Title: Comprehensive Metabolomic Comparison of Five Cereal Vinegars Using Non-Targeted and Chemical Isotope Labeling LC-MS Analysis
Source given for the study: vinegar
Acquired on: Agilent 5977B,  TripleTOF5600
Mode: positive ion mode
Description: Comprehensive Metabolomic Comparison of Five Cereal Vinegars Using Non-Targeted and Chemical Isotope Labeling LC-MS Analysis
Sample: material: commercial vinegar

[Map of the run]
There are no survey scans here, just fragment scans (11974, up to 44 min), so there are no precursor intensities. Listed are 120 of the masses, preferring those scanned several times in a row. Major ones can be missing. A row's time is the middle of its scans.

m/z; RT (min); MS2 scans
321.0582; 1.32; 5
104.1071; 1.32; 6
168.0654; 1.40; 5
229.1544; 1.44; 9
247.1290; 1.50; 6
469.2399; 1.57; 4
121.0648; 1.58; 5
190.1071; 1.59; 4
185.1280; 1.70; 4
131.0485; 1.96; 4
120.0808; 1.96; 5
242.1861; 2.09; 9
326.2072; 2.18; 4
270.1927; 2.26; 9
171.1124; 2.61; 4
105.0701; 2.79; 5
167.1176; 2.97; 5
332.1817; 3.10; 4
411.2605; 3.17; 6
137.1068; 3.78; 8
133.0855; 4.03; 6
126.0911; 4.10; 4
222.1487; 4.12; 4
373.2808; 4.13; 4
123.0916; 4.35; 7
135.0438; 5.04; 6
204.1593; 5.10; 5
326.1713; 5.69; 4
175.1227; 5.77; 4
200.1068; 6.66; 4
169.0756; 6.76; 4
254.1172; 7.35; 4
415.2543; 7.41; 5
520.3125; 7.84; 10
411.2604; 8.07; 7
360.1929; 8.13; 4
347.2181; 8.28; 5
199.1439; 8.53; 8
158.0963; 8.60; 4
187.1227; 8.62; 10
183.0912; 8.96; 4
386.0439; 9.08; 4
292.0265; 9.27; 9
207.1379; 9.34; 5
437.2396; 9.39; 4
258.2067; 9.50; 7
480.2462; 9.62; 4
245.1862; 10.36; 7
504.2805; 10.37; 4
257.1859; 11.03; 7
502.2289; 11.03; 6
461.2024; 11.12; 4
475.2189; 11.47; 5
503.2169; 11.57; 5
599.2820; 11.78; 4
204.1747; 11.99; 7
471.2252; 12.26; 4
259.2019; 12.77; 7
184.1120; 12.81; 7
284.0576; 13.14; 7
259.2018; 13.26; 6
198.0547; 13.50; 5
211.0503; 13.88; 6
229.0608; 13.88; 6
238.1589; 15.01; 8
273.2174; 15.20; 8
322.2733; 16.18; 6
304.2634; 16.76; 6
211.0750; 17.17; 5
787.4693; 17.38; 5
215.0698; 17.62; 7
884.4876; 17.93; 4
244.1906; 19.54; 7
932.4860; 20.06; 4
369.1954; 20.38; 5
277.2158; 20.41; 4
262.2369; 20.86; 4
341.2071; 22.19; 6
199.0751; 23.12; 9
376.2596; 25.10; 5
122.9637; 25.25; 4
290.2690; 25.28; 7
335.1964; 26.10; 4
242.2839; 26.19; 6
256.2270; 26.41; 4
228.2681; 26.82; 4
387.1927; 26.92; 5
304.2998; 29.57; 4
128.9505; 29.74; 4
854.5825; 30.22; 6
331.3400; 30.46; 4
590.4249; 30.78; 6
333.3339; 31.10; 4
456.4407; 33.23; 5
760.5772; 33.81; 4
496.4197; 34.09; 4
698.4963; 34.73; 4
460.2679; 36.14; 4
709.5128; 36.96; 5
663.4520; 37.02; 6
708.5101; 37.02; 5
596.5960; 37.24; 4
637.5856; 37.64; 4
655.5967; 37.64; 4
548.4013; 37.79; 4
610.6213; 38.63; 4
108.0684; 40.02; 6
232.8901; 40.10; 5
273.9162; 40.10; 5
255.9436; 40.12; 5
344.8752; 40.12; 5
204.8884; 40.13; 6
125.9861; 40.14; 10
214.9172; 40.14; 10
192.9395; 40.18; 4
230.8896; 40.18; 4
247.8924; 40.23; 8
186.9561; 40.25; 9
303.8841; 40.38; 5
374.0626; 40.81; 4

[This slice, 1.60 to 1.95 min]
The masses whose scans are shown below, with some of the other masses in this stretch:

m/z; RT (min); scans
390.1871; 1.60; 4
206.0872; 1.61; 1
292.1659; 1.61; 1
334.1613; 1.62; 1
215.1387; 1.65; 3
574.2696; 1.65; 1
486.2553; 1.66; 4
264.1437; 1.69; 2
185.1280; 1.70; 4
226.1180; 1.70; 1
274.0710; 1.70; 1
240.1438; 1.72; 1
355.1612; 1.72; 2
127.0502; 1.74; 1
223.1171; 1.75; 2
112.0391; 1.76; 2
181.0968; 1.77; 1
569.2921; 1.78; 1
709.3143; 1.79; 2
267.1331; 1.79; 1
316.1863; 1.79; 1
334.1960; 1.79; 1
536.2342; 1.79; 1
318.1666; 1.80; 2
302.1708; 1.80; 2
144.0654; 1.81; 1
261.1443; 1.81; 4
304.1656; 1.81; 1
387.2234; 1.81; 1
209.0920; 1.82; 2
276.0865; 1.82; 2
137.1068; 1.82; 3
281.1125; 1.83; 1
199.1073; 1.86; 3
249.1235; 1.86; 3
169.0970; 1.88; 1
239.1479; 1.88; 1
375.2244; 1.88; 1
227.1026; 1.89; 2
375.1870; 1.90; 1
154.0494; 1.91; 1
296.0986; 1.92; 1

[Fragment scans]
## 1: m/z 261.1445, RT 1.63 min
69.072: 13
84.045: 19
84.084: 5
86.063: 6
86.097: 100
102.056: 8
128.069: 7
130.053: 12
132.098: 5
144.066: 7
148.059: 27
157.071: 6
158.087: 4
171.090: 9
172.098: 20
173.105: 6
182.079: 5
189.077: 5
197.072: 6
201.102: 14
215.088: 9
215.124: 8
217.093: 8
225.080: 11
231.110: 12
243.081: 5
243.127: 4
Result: Ion C11H21N2O5+, likely [M+H]+ of C11H20N2O5; structure open. Estimated probability 0.98. Class: Carboxylic acids and derivatives.
Peak formulas, by exact mass: 189.077: C8H13O5+ loss of C3H8N2; 172.098: C8H14NO3+ loss of C3H7NO2; 144.066: C6H10NO3+; 130.053: C8H6N2+•; 102.056: C4H8NO2+; 86.097: C5H12N+; 84.045: C4H6NO+

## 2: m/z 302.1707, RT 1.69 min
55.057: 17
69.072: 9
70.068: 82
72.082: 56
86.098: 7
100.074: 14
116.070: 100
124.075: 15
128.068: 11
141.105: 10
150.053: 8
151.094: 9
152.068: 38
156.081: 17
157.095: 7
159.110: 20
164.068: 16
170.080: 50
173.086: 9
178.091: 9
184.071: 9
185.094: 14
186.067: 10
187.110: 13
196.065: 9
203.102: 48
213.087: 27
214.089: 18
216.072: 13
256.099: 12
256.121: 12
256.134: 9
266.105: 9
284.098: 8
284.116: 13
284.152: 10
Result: Ion C13H24N3O5+, likely [M+H]+ of C13H23N3O5; structure open. Estimated probability 0.92.
Chance of each structure for C13H23N3O5 [M+H]+: Val-Ser-Pro, CC(C)C(N)C(=O)NC(CO)C(=O)N1CCCC1C(=O)O: 0.41; something else: 0.59
Peak formulas, by exact mass: 213.087: C9H13N2O4+ loss of C4H11NO; 203.102: C8H15N2O4+ loss of C5H9NO; 187.110: C11H13N3+•; 186.067: C10H8N3O+; 185.094: C8H13N2O3+; 156.081: C11H10N+; 124.075: C7H10NO+; 116.070: C5H10NO2+; 72.082: C4H10N+

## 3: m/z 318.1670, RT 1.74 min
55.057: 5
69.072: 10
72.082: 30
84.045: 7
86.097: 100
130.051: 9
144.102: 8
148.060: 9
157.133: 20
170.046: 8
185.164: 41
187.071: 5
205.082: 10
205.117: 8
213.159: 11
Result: Ion C13H24N3O6+, likely [M+H]+ of C13H23N3O6; structure open. This scan alone may not settle the call. Estimated probability 0.80.
Peak formulas, by exact mass: 213.159: C11H21N2O2+; 205.082: C7H13N2O5+; 187.071: C7H11N2O4+; 185.164: C10H21N2O+; 170.046: C7H8NO4+; 148.060: C5H10NO4+; 144.102: C7H14NO2+; 86.097: C5H12N+; 84.045: C4H6NO+; 72.082: C4H10N+

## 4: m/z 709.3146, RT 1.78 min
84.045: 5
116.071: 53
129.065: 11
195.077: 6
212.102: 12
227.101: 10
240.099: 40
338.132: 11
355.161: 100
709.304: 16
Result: Tentative composition C30H45N8O12+. This ion alone may not settle the call. Estimated probability 0.73.
Peak formulas, by exact mass: 195.077: C9H11N2O3+; 129.065: C5H9N2O2+; 116.071: C5H10NO2+; 84.045: C4H6NO+

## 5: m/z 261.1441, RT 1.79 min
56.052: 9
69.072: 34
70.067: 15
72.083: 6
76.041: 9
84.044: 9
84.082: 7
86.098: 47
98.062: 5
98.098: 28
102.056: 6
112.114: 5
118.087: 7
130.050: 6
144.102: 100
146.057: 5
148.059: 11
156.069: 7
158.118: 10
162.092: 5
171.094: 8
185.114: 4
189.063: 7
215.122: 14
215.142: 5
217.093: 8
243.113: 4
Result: The ion is C11H21N2O5+. This scan alone may not settle the call.

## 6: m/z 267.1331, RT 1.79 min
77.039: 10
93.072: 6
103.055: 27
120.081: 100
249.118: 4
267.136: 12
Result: Ion C13H19N2O4+, likely [M+H]+ of C13H18N2O4; structure open. Estimated probability 0.81. Class: Carboxylic acids and derivatives.
Peak formulas, by exact mass: 267.136: precursor; 120.081: C8H10N+; 103.055: C8H7+; 77.039: C6H5+

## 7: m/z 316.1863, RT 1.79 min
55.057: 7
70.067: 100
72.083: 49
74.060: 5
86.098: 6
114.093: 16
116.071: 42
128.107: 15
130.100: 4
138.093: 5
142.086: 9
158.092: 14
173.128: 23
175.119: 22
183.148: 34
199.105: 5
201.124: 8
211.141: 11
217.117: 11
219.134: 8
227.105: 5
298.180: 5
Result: By mass alone: 158.092 C6H12N3O2+, 116.071 C5H10NO2+, 74.060 C3H8NO+.

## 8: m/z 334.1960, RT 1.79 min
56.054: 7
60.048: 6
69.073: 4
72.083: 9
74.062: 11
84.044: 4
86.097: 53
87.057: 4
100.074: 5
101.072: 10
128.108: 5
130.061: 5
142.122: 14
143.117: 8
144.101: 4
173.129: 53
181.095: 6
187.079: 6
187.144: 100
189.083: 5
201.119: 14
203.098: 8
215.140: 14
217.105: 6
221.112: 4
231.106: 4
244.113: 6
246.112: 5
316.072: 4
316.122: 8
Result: [M+H]+ of C14H27N3O6; a weak lead is Leu-Thr-Thr, CC(C)CC(N)C(=O)NC(C(=O)NC(C(=O)O)C(C)O)C(C)O or something close to it. Estimated probability 0.51.
Chance of each structure for C14H27N3O6 [M+H]+: Leu-Thr-Thr, CC(C)CC(N)C(=O)NC(C(=O)NC(C(=O)O)C(C)O)C(C)O: 0.28; Ile-Thr-Thr, CCC(C)C(N)C(=O)NC(C(=O)NC(C(=O)O)C(C)O)C(C)O: 0.08; something else: 0.64
Peak formulas, by exact mass: 221.112: C8H17N2O5+; 215.140: C10H19N2O3+; 187.144: C9H19N2O2+; 173.129: C8H17N2O2+; 130.061: C4H8N3O2+; 128.108: C7H14NO+; 101.072: C4H9N2O+; 87.057: C3H7N2O+; 86.097: C5H12N+; 84.044: C4H6NO+

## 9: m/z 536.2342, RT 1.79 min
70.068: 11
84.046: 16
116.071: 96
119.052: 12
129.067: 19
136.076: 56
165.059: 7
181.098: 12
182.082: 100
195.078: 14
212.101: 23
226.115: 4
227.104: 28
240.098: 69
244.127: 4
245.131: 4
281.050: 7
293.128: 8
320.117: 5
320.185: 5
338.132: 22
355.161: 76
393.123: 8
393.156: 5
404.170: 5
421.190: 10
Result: Ion C24H34N5O9+, likely [M+H]+ of C24H33N5O9; structure open. Estimated probability 0.98.
Peak formulas, by exact mass: 421.190: C23H25N4O4+; 355.161: C15H23N4O6+; 338.132: C10H20N5O8+; 320.185: C18H26NO4+; 244.127: C5H18N5O6+; 240.098: C10H14N3O4+; 227.104: C10H15N2O4+; 226.115: C5H16N5O5+; 195.078: C9H11N2O3+; 182.082: C9H12NO3+; 181.098: C9H13N2O2+; 136.076: C8H10NO+; 129.067: C5H9N2O2+; 116.071: C5H10NO2+

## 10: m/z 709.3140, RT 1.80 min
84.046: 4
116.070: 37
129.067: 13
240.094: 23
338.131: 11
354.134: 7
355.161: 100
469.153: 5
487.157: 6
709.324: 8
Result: Ion C30H45N8O12+, likely [2M+H]+ of C15H22N4O6; structure open. This ion alone may not settle the call. Estimated probability 0.84.
Peak formulas, by exact mass: 709.324: precursor; 240.094: C5H14N5O6+; 129.067: C5H9N2O2+; 116.070: C5H10NO2+

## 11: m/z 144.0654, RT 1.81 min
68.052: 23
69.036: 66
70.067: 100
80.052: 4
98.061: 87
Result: Tentative composition C6H10NO3+. This spectrum alone may not be enough to confirm it. Some main peaks are unassigned, so the spectrum may be mixed.

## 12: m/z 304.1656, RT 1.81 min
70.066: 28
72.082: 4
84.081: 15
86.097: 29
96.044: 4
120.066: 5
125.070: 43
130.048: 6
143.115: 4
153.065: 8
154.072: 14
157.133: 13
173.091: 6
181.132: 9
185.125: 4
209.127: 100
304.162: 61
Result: By mass alone: 120.066 C4H10NO3+, 86.097 C5H12N+, 84.081 C5H10N+, 70.066 C4H8N+. Often a marker: 86.097 (leucine or isoleucine immonium), 70.066 (proline immonium); isomers are possible.

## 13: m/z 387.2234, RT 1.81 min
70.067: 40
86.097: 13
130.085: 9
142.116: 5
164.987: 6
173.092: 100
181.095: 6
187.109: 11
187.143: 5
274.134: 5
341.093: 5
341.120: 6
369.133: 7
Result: Tentative composition C17H31N4O6+. This spectrum alone may not be enough to confirm it. Estimated probability 0.66.
Chance of each structure for C17H30N4O6 [M+H]+: CC(NC(=O)C1CCCN1C(=O)C(NC(=O)C(N)C(C)O)C(C)C)C(=O)O (in silico): 0.11; CC(C)C(NC(=O)C(N)C(C)O)C(=O)N1CCCC1C(=O)N(C)CC(=O)O: 0.03; something else: 0.86
Peak formulas, by exact mass: 187.109: C11H13N3+•; 173.092: C7H13N2O3+; 86.097: C5H12N+

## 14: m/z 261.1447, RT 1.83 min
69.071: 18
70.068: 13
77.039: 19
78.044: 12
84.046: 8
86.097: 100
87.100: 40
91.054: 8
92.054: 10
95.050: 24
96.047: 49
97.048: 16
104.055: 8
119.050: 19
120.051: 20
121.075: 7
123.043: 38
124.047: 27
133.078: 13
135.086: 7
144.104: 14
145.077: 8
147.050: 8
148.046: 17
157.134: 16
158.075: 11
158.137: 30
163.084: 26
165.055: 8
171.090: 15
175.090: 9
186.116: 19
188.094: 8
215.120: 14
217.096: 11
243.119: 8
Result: The ion is C11H21N2O5+. This scan alone may not settle the call.

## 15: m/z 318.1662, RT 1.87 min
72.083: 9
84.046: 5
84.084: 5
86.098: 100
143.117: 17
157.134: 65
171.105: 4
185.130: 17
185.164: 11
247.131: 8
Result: Ion C13H24N3O6+, likely [M+H]+ of C13H23N3O6; structure open. Estimated probability 0.95.
Peak formulas, by exact mass: 247.131: C10H19N2O5+ loss of C3H5NO; 185.164: C10H21N2O+; 157.134: C8H17N2O+; 143.117: C7H15N2O+; 86.098: C5H12N+

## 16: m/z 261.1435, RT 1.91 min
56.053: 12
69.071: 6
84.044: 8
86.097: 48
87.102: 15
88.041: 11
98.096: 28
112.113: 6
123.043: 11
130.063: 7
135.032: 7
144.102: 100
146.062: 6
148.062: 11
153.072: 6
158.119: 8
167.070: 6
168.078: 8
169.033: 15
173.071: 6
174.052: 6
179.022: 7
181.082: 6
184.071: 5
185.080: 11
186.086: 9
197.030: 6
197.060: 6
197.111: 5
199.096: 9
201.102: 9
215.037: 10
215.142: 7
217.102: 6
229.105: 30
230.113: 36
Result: By mass alone: 112.113 C7H14N+, 98.096 C6H12N+, 86.097 C5H12N+.

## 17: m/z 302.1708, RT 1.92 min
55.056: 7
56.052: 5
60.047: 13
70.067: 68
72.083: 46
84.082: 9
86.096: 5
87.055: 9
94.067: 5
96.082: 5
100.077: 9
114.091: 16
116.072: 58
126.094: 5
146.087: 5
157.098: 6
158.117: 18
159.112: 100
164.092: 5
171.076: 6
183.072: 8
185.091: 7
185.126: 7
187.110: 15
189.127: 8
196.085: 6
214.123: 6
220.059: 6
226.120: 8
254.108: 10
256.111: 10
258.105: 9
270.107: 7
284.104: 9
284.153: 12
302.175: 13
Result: By mass alone: 87.055 C3H7N2O+, 86.096 C5H12N+.

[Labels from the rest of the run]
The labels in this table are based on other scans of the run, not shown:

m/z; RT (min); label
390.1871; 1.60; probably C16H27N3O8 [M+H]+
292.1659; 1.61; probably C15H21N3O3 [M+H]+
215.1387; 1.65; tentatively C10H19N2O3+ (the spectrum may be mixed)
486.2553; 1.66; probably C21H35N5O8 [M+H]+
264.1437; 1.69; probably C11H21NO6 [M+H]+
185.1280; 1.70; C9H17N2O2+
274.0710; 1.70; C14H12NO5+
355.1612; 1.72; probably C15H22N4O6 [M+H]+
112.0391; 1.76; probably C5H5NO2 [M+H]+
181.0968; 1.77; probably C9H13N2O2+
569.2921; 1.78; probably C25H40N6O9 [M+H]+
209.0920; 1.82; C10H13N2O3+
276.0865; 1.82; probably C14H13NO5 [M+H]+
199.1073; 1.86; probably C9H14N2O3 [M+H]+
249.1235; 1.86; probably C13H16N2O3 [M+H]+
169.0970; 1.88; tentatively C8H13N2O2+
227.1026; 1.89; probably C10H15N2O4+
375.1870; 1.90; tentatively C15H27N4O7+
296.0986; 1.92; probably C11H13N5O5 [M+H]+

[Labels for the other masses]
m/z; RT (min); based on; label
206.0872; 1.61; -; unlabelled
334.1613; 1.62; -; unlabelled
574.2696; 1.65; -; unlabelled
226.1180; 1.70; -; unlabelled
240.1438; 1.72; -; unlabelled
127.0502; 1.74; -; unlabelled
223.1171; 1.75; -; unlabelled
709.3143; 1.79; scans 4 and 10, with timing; probably [2M+H]+ of the molecule that gives 355.1612 (C15H22N4O6)
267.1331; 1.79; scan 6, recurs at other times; probably C13H18N2O4 [M+H]+ (perhaps background, or a peak's tail)
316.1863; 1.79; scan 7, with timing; probably [M+H-H2O]+ of the molecule that gives 334.1960 (tentatively Leu-Thr-Thr or an isomer)
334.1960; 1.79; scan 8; tentatively Leu-Thr-Thr or an isomer, C14H27N3O6 [M+H]+
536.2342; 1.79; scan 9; probably C24H33N5O9 [M+H]+
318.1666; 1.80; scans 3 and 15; probably C13H23N3O6 [M+H]+
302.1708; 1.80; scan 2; probably C13H23N3O5 [M+H]+
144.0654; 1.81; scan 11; tentatively C6H10NO3+ (the spectrum may be mixed)
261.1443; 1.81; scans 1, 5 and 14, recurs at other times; probably C11H20N2O5 [M+H]+ (perhaps background, or a peak's tail)
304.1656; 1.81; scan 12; unlabelled
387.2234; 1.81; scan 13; tentatively C17H31N4O6+
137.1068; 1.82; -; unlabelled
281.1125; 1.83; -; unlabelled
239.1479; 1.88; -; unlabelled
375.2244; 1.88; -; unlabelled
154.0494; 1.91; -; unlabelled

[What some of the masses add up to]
- At 1.72 min, 2 masses probably come from one molecule, C15H22N4O6: 355.1612 [M+H]+ and 709.3143 [2M+H]+.
- At 1.79 min, 2 masses probably come from one molecule, tentatively Leu-Thr-Thr or an isomer (C14H27N3O6): 334.1960 [M+H]+ and 316.1863 [M+H-H2O]+.